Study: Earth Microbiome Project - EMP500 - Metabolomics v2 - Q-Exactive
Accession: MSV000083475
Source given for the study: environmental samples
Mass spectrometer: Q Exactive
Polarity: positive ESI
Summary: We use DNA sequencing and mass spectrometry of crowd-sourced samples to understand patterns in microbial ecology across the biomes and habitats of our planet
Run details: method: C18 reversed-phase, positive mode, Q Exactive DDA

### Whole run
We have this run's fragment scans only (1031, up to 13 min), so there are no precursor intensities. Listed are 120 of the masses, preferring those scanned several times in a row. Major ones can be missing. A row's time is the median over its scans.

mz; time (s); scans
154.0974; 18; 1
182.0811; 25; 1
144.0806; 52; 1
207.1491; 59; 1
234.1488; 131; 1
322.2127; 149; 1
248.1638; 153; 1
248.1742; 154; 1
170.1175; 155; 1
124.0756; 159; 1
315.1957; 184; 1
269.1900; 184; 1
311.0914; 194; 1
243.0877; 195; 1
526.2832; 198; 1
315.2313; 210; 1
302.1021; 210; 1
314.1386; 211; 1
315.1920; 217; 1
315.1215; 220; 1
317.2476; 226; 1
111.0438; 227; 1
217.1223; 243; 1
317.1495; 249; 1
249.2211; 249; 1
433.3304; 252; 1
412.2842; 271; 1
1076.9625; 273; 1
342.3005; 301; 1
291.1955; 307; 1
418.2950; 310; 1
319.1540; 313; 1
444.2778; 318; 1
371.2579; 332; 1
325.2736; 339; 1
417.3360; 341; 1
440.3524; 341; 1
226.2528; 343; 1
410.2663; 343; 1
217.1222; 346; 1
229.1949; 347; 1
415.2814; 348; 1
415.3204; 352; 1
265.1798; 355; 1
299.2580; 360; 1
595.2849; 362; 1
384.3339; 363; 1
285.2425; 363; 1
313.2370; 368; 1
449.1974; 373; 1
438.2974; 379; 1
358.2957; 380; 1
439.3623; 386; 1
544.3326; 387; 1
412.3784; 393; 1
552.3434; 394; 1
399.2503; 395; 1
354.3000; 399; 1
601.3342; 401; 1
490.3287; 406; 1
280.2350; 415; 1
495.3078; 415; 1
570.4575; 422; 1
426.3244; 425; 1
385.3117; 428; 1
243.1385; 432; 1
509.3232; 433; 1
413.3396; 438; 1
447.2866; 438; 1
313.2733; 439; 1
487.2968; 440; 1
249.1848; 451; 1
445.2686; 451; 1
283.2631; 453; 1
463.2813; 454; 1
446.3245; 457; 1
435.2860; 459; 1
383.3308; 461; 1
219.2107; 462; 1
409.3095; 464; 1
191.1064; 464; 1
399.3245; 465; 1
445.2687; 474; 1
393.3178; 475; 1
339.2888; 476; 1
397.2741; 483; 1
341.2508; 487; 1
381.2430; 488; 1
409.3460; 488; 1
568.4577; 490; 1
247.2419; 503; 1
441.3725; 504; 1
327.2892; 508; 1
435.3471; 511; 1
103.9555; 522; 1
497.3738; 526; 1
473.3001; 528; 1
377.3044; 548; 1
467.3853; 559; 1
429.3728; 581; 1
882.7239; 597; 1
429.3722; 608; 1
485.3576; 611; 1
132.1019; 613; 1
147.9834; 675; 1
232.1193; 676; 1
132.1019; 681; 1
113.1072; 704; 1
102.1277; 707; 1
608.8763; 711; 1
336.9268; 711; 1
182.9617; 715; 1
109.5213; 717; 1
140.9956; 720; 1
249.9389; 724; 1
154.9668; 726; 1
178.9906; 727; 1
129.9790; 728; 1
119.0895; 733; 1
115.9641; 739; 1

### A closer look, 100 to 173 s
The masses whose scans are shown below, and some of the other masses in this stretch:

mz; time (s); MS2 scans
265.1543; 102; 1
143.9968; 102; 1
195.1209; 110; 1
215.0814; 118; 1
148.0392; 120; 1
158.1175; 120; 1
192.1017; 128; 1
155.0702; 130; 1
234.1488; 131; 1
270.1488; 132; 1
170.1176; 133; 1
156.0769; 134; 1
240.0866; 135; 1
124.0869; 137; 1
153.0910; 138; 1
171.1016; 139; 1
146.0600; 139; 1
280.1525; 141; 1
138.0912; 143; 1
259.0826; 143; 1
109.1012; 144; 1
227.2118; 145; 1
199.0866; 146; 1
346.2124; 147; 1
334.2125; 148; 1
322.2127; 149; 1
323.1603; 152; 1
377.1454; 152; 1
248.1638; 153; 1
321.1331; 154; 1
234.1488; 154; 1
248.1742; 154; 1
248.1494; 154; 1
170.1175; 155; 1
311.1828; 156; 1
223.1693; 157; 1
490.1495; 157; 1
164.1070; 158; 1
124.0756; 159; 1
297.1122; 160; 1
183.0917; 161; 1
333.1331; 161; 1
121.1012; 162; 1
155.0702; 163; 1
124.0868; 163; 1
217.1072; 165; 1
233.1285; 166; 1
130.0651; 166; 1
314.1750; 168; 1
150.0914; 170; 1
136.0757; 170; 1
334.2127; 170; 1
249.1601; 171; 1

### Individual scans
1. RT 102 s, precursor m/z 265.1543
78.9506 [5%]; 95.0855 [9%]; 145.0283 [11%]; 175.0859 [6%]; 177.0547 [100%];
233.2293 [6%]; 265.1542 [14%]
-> Likely Feruloylputrescine, COc1cc(C=CC(=O)NCCCCN)ccc1O (C14H20N2O3, [M+H]+). Estimated probability 0.82. Class: Cinnamic acids and derivatives.
Fragment ions:
95.0855 C7H11+
145.0283 C9H5O2+
175.0859 C10H11N2O+ (loss of C4H10O2)
177.0547 C10H9O3+ feruloyl acylium
265.1542 C14H21N2O3+ (precursor)
Possible structures for C14H20N2O3 [M+H]+ (probability):
0.82 Feruloylputrescine, COc1cc(C=CC(=O)NCCCCN)ccc1O
0.18 not listed

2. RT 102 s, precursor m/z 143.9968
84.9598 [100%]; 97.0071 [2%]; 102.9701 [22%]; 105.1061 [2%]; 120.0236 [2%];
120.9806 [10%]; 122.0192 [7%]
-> Reads as inorganic or metal-containing ion. Estimated probability 0.80.

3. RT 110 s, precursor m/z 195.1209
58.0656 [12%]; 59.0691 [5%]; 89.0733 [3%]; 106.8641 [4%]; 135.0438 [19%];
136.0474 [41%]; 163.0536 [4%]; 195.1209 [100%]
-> Ion formula probably C11H16NO2+. The selected precursor is its M+1 isotope peak.

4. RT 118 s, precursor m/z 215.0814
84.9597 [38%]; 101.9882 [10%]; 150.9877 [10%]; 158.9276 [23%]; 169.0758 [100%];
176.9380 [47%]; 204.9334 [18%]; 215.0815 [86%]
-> Ion formula probably C12H11N2O2+.

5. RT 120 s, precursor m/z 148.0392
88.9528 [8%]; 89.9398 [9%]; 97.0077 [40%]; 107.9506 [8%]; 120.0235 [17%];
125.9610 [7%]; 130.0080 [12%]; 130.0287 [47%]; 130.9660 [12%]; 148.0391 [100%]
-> Likely formula C8H5NO2 ([M+H]+, ion C8H6NO2+).

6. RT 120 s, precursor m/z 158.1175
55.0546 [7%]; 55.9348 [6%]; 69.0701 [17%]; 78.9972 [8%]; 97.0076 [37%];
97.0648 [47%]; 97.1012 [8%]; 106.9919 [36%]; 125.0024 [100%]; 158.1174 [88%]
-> The ion is C8H16NO2+. This scan alone may not settle the call. Some main peaks are unassigned, so the spectrum may be mixed.

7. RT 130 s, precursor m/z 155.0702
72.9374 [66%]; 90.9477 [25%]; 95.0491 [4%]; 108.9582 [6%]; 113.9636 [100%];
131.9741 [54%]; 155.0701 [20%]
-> The ion is C8H11O3+. Some main peaks are unassigned, so the spectrum may be mixed.

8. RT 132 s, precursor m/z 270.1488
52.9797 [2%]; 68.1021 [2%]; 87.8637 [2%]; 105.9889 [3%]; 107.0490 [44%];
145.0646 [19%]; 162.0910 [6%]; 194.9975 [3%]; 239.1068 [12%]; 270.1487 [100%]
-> Likely formula C17H19NO2 ([M+H]+, ion C17H20NO2+). Estimated probability 0.99. Class: Isoquinolines and derivatives.
Fragment ions:
107.0490 C7H7O+
145.0646 C10H9O+
162.0910 C10H12NO+
239.1068 C16H15O2+ (loss of CH5N)
270.1487 C17H20NO2+ (precursor)

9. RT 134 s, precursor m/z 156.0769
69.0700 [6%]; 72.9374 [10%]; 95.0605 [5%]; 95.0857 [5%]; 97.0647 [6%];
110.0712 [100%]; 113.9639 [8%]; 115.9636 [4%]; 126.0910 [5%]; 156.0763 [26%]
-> Likely histidine, NC(Cc1c[nH]cn1)C(=O)O (C6H9N3O2, [M+H]+). Estimated probability 0.88. Class: Carboxylic acids and derivatives.
Fragment ions:
69.0700 C5H9+ (loss of CHN3O2)
95.0605 C5H7N2+ (loss of CH3NO2)
110.0712 C5H8N3+ histidine immonium
156.0763 C6H10N3O2+ (precursor)
Possible structures for C6H9N3O2 [M+H]+ (probability):
0.88 histidine, NC(Cc1c[nH]cn1)C(=O)O
0.12 not listed

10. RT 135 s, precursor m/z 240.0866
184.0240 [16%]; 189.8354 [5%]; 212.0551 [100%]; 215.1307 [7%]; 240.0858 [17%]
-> Likely formula C11H13NO5 ([M+H]+, ion C11H14NO5+). Estimated probability 0.89.
Fragment ions:
184.0240 C7H6NO5+ (loss of C4H8)
212.0551 C9H10NO5+ (loss of C2H4)
240.0858 C11H14NO5+ (precursor)
Possible structures for C11H13NO5 [M+H]+ (probability):
0.22 ethyl 4-ethoxy-3-nitrobenzoate, CCOC(=O)c1ccc(OCC)c([N+](=O)[O-])c1
0.05 diethyl 4-oxo-1H-pyridine-3,5-dicarboxylate, CCOC(=O)c1c[nH]cc(C(=O)OCC)c1=O
0.03 ethyl 3-ethoxy-4-nitrobenzoate, CCOC(=O)c1ccc([N+](=O)[O-])c(OCC)c1
0.70 not listed

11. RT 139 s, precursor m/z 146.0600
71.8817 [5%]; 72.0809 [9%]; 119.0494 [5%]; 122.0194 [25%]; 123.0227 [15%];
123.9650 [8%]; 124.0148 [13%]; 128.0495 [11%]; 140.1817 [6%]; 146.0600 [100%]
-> The ion is C9H8NO+.

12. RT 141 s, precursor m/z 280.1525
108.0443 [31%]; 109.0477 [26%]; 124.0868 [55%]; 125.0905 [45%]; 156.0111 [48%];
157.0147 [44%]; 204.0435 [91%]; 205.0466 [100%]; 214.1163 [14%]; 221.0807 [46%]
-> Low-mass fragments fit 124.0868 C6H10N3+, 108.0443 C6H6NO+.

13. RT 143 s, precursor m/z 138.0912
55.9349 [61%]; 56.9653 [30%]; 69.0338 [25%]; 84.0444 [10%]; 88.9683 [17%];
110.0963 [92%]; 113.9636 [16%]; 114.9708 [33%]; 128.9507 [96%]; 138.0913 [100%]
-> The ion is C8H12NO+. Some main peaks are unassigned, so the spectrum may be mixed.

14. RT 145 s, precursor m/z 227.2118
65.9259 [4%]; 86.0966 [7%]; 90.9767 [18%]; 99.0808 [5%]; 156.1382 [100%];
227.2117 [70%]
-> The ion is C13H27N2O+. Estimated probability 0.99.
Fragment ions:
86.0966 C5H12N+
99.0808 C6H11O+
156.1382 C9H18NO+ (loss of C4H9N)
227.2117 C13H27N2O+ (precursor)

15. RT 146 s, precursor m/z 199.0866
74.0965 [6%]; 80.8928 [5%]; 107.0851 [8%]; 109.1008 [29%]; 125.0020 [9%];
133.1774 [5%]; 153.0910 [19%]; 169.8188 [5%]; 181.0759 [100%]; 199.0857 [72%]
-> Likely formula C12H10N2O ([M+H]+, ion C12H11N2O+). Estimated probability 0.97.
Fragment ions:
181.0759 C12H9N2+ (loss of H2O)
199.0857 C12H11N2O+ (precursor)
Possible structures for C12H10N2O [M+H]+ (probability):
0.30 4-Nitrosodiphenylamine, O=Nc1ccc(Nc2ccccc2)cc1
0.04 OCc1nccc2c1[nH]c1ccccc12
0.66 not listed

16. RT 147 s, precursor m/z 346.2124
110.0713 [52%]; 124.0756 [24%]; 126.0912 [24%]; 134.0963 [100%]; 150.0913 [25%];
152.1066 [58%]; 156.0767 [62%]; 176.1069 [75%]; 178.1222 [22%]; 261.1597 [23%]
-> The ion is C19H28N3O3+. This scan alone may not settle the call. Estimated probability 0.96.
Fragment ions:
110.0713 C5H8N3+
124.0756 C7H10NO+
126.0912 C7H12NO+
134.0963 C9H12N+
150.0913 C9H12NO+
152.1066 C9H14NO+
156.0767 C6H10N3O2+
176.1069 C11H14NO+
178.1222 C11H16NO+
261.1597 C15H21N2O2+ (loss of C4H7NO)

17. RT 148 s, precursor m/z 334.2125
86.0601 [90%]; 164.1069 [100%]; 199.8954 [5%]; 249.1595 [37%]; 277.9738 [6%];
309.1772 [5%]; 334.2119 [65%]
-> Likely formula C18H27N3O3 ([M+H]+, ion C18H28N3O3+). Estimated probability 0.82.
Fragment ions:
86.0601 C4H8NO+
164.1069 C10H14NO+
249.1595 C14H21N2O2+ (loss of C4H7NO)
334.2119 C18H28N3O3+ (precursor)

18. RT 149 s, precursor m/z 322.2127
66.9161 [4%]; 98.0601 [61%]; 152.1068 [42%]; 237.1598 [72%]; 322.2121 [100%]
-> Likely formula C17H27N3O3 ([M+H]+, ion C17H28N3O3+). Estimated probability 0.73.
Fragment ions:
98.0601 C5H8NO+
152.1068 C9H14NO+
237.1598 C13H21N2O2+ (loss of C4H7NO)
322.2121 C17H28N3O3+ (precursor)

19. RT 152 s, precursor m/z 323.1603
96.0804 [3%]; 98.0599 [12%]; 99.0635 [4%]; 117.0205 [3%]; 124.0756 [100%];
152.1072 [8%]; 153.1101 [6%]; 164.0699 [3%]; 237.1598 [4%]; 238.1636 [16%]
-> The ion is C16H23N2O5+. This scan alone may not settle the call. Estimated probability 0.96.
Fragment ions:
98.0599 C5H8NO+
124.0756 C7H10NO+
152.1072 C9H14NO+
237.1598 C13H21N2O2+ (loss of C3H2O3)

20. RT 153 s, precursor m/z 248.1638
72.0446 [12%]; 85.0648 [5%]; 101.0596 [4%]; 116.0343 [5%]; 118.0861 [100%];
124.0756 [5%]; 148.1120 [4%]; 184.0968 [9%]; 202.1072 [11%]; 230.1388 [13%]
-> Ion formula probably C15H22NO2+. This scan alone may not settle the call. Estimated probability 0.58.
Fragment ions:
72.0446 C3H6NO+
85.0648 C5H9O+
101.0596 C5H9O2+
118.0861 C5H12NO2+
124.0756 C7H10NO+
148.1120 C10H14N+
Possible structures for C15H21NO2 [M+H]+ (probability):
0.15 Meperidine, CCOC(=O)C1(c2ccccc2)CCN(C)CC1
0.85 not listed

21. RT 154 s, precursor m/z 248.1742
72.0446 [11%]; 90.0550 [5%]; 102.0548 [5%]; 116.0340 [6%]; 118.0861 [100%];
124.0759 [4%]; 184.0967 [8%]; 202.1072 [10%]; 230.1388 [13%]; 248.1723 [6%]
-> Low-mass fragments fit 72.0446 C3H6NO+.

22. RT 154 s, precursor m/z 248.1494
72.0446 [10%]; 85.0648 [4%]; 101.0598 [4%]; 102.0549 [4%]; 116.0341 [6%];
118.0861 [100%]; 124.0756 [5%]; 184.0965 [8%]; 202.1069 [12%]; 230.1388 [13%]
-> Likely CCOC(=O)CCNC(=O)C(O)C(C)(C)CO (C11H21NO5, [M+H]+). Estimated probability 0.74. Class: Carboxylic acids and derivatives.
Fragment ions:
72.0446 C3H6NO+
85.0648 C5H9O+
101.0598 C5H9O2+
102.0549 C4H8NO2+
116.0341 C4H6NO3+
118.0861 C5H12NO2+ (*NCCC(=O)OCC)
124.0756 C7H10NO+
184.0965 C9H14NO3+
202.1069 C9H16NO4+ (loss of C2H6O)
230.1388 C11H20NO4+ (loss of H2O)
Possible structures for C11H21NO5 [M+H]+ (probability):
0.74 CCOC(=O)CCNC(=O)C(O)C(C)(C)CO
0.26 not listed

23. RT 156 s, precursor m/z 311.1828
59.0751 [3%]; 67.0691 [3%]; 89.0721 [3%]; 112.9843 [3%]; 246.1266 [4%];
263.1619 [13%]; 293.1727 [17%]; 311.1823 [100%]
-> The ion is C15H28NaO5+. Estimated probability 0.91.
Fragment ions:
112.9843 C2H2NaO4+
263.1619 C14H24NaO3+ (loss of CH4O2)
293.1727 C15H26NaO4+ (loss of H2O)
311.1823 C15H28NaO5+ (precursor)

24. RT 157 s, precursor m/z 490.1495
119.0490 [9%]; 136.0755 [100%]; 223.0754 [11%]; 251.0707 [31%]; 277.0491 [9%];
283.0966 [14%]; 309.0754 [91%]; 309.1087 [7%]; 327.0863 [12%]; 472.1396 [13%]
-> Ion formula probably C27H24NO8+. Estimated probability 0.89. Class: Carboxylic acids and derivatives.
Fragment ions:
119.0490 C8H7O+
136.0755 C8H10NO+
223.0754 C15H11O2+
251.0707 C16H11O3+
277.0491 C17H9O4+
283.0966 C17H15O4+
309.0754 C18H13O5+
327.0863 C18H15O6+
472.1396 C27H22NO7+ (loss of H2O)

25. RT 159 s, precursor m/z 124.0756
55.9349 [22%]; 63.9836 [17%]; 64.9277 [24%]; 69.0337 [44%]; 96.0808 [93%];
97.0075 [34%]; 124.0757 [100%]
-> The ion is C7H10NO+. This scan alone may not settle the call. Estimated probability 0.98.
Fragment ions:
69.0337 C4H5O+ (loss of C3H5N)
96.0808 C6H10N+ (loss of CO)
124.0757 C7H10NO+ (precursor)

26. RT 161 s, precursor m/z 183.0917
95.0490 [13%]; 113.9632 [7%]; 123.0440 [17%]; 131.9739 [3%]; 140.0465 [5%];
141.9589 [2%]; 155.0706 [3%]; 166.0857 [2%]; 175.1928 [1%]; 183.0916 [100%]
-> Ion formula probably C12H11N2+. This ion alone may not settle the call.

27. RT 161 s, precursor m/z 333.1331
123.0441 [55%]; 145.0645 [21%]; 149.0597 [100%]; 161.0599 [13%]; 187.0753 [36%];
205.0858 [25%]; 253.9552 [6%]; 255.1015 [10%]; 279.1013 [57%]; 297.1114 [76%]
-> The ion is C18H21O6+. Estimated probability 1.00.
Fragment ions:
123.0441 C7H7O2+
145.0645 C10H9O+
149.0597 C9H9O2+
161.0599 C10H9O2+
187.0753 C12H11O2+
205.0858 C12H13O3+
255.1015 C16H15O3+ (loss of C2H6O3)
279.1013 C18H15O3+ (loss of 3 H2O)
297.1114 C18H17O4+ (loss of 2 H2O)

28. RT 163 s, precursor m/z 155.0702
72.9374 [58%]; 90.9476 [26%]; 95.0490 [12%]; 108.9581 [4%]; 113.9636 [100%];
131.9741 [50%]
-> The ion is C8H11O3+. May be an in-source fragment. Some main peaks are unassigned, so the spectrum may be mixed.

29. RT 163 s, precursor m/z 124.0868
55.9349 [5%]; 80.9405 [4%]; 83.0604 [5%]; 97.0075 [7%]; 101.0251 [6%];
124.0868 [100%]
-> The ion is C6H10N3+. This scan alone may not settle the call.

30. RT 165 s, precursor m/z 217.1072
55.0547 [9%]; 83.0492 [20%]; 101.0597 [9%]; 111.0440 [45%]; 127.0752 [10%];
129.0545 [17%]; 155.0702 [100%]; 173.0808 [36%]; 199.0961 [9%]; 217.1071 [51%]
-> The ion is C10H17O5+. Estimated probability 0.99.
Fragment ions:
55.0547 C4H7+
83.0492 C5H7O+
101.0597 C5H9O2+
111.0440 C6H7O2+
127.0752 C7H11O2+ (loss of C3H6O3)
129.0545 C6H9O3+ (loss of C4H8O2)
155.0702 C8H11O3+ (loss of C2H6O2)
173.0808 C8H13O4+ (loss of C2H4O)
199.0961 C10H15O4+ (loss of H2O)
217.1071 C10H17O5+ (precursor)

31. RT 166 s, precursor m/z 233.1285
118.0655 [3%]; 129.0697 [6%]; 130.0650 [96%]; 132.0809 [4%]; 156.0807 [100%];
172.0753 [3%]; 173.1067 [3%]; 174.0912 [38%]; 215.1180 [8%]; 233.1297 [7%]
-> Tentatively N-acetyl-l-tryptophanol, CC(=O)NC(CO)Cc1c[nH]c2ccccc12 (C13H16N2O2, [M+H]+). Estimated probability 0.62. Class: Indoles and derivatives.
Fragment ions:
129.0697 C10H9+
130.0650 C9H8N+
156.0807 C11H10N+ (loss of C2H7NO2)
174.0912 C11H12NO+ (loss of C2H5NO)
215.1180 C13H15N2O+ (loss of H2O)
233.1297 C13H17N2O2+ (precursor)
Possible structures for C13H16N2O2 [M+H]+ (probability):
0.62 N-acetyl-l-tryptophanol, CC(=O)NC(CO)Cc1c[nH]c2ccccc12
0.38 not listed

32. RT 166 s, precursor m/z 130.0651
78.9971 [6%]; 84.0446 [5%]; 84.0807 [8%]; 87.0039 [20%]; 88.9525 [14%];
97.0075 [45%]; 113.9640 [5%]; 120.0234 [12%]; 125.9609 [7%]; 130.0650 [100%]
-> Ion formula probably C9H8N+. May be an in-source fragment.

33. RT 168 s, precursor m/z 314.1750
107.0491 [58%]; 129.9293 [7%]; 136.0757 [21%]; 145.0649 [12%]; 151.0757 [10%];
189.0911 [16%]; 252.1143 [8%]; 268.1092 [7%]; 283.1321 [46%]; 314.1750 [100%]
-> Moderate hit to Armepavine, COc1cc2c(cc1OC)C(Cc1ccc(O)cc1)N(C)CC2; C19H23NO3 as [M+H]+. The formula is firmer than the structure.
Fragment ions:
107.0491 C7H7O+
145.0649 C10H9O+
151.0757 C9H11O2+
189.0911 C12H13O2+
252.1143 C17H16O2+•
268.1092 C17H16O3+•
283.1321 C18H19O3+ (loss of CH5N)
314.1750 C19H24NO3+ (precursor)

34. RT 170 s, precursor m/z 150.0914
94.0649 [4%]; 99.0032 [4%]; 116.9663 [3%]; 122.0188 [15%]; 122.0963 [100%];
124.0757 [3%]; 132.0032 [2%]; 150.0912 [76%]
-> The ion is C9H12NO+. Estimated probability 0.99.
Fragment ions:
94.0649 C6H8N+ (loss of C3H4O)
122.0963 C8H12N+ (loss of CO)
150.0912 C9H12NO+ (precursor)

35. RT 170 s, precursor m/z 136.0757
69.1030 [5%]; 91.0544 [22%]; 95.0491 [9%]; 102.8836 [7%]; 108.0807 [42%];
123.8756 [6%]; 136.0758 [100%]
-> The ion is C8H10NO+. Estimated probability 1.00.
Fragment ions:
91.0544 C7H7+ (loss of CH3NO)
95.0491 C6H7O+ (loss of C2H3N)
108.0807 C7H10N+ (loss of CO)
136.0758 C8H10NO+ (precursor)

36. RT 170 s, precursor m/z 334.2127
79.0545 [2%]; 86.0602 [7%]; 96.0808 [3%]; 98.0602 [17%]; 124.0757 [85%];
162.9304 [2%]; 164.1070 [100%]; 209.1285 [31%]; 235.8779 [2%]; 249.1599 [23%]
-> Likely formula C18H27N3O3 ([M+H]+, ion C18H28N3O3+). Estimated probability 0.92.
Fragment ions:
86.0602 C4H8NO+
98.0602 C5H8NO+
124.0757 C7H10NO+
164.1070 C10H14NO+
209.1285 C11H17N2O2+
249.1599 C14H21N2O2+ (loss of C4H7NO)
Possible structures for C18H27N3O3 [M+H]+ (probability):
0.07 O=C1CCCN1C=CCC(CCN1CCCC1=O)N1CCCC1=O (in silico)
0.03 O=C1CCCN1C1CC(N2CCCC2=O)CC(N2CCCC2=O)C1 (in silico)
0.90 not listed

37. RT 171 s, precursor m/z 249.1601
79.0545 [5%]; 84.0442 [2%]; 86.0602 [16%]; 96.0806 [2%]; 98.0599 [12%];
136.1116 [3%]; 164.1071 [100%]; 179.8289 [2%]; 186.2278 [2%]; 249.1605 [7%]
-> Likely formula C14H20N2O2 ([M+H]+, ion C14H21N2O2+). Estimated probability 0.84.
Fragment ions:
79.0545 C6H7+
86.0602 C4H8NO+
98.0599 C5H8NO+
164.1071 C10H14NO+ (loss of C4H7NO)
249.1605 C14H21N2O2+ (precursor)

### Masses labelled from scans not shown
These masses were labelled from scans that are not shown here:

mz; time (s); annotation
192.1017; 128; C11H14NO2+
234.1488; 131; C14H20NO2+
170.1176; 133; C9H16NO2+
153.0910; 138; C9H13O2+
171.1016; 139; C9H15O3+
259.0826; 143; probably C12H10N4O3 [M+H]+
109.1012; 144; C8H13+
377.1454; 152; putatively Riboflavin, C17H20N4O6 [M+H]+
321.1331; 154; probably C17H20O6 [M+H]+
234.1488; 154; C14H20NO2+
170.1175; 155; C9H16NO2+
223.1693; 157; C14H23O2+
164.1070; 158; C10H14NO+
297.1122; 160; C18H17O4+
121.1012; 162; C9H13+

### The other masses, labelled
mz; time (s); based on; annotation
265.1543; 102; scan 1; likely Feruloylputrescine, C14H20N2O3 [M+H]+
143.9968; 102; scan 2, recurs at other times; probably an inorganic or metal-containing ion (perhaps background, or a peak's tail)
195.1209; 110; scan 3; perhaps an isotope peak of C11H16NO2+
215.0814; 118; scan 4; tentatively C12H11N2O2+
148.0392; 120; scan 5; probably C8H5NO2 [M+H]+
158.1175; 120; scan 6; probably C8H16NO2+ (the spectrum may be mixed)
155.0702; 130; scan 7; probably C8H11O3+ (the spectrum may be mixed)
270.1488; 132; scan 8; probably C17H19NO2 [M+H]+
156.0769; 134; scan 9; likely histidine, C6H9N3O2 [M+H]+
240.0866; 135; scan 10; probably C11H13NO5 [M+H]+
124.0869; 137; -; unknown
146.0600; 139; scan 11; probably C9H8NO+
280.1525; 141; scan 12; unknown
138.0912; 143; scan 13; probably C8H12NO+ (the spectrum may be mixed)
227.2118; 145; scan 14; C13H27N2O+
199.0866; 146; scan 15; probably C12H10N2O [M+H]+
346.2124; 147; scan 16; probably C19H28N3O3+
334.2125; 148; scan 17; probably C18H27N3O3 [M+H]+
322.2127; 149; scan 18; probably C17H27N3O3 [M+H]+
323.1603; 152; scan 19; probably C16H23N2O5+
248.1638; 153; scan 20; tentatively C15H22NO2+
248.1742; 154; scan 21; unknown
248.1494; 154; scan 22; likely CCOC(=O)CCNC(=O)C(O)C(C)(C)CO, C11H21NO5 [M+H]+
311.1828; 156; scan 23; C15H28NaO5+
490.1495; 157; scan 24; tentatively C27H24NO8+
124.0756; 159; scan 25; probably C7H10NO+
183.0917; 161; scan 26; tentatively C12H11N2+
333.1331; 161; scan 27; C18H21O6+
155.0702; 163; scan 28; probably C8H11O3+ (the spectrum may be mixed)
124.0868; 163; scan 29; probably C6H10N3+
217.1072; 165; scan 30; C10H17O5+
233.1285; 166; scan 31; tentatively N-acetyl-l-tryptophanol, C13H16N2O2 [M+H]+
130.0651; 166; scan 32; tentatively C9H8N+
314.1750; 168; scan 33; tentatively Armepavine or an isomer, C19H23NO3 [M+H]+
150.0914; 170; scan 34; C9H12NO+
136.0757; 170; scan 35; C8H10NO+
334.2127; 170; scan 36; probably C18H27N3O3 [M+H]+
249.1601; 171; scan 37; probably C14H20N2O2 [M+H]+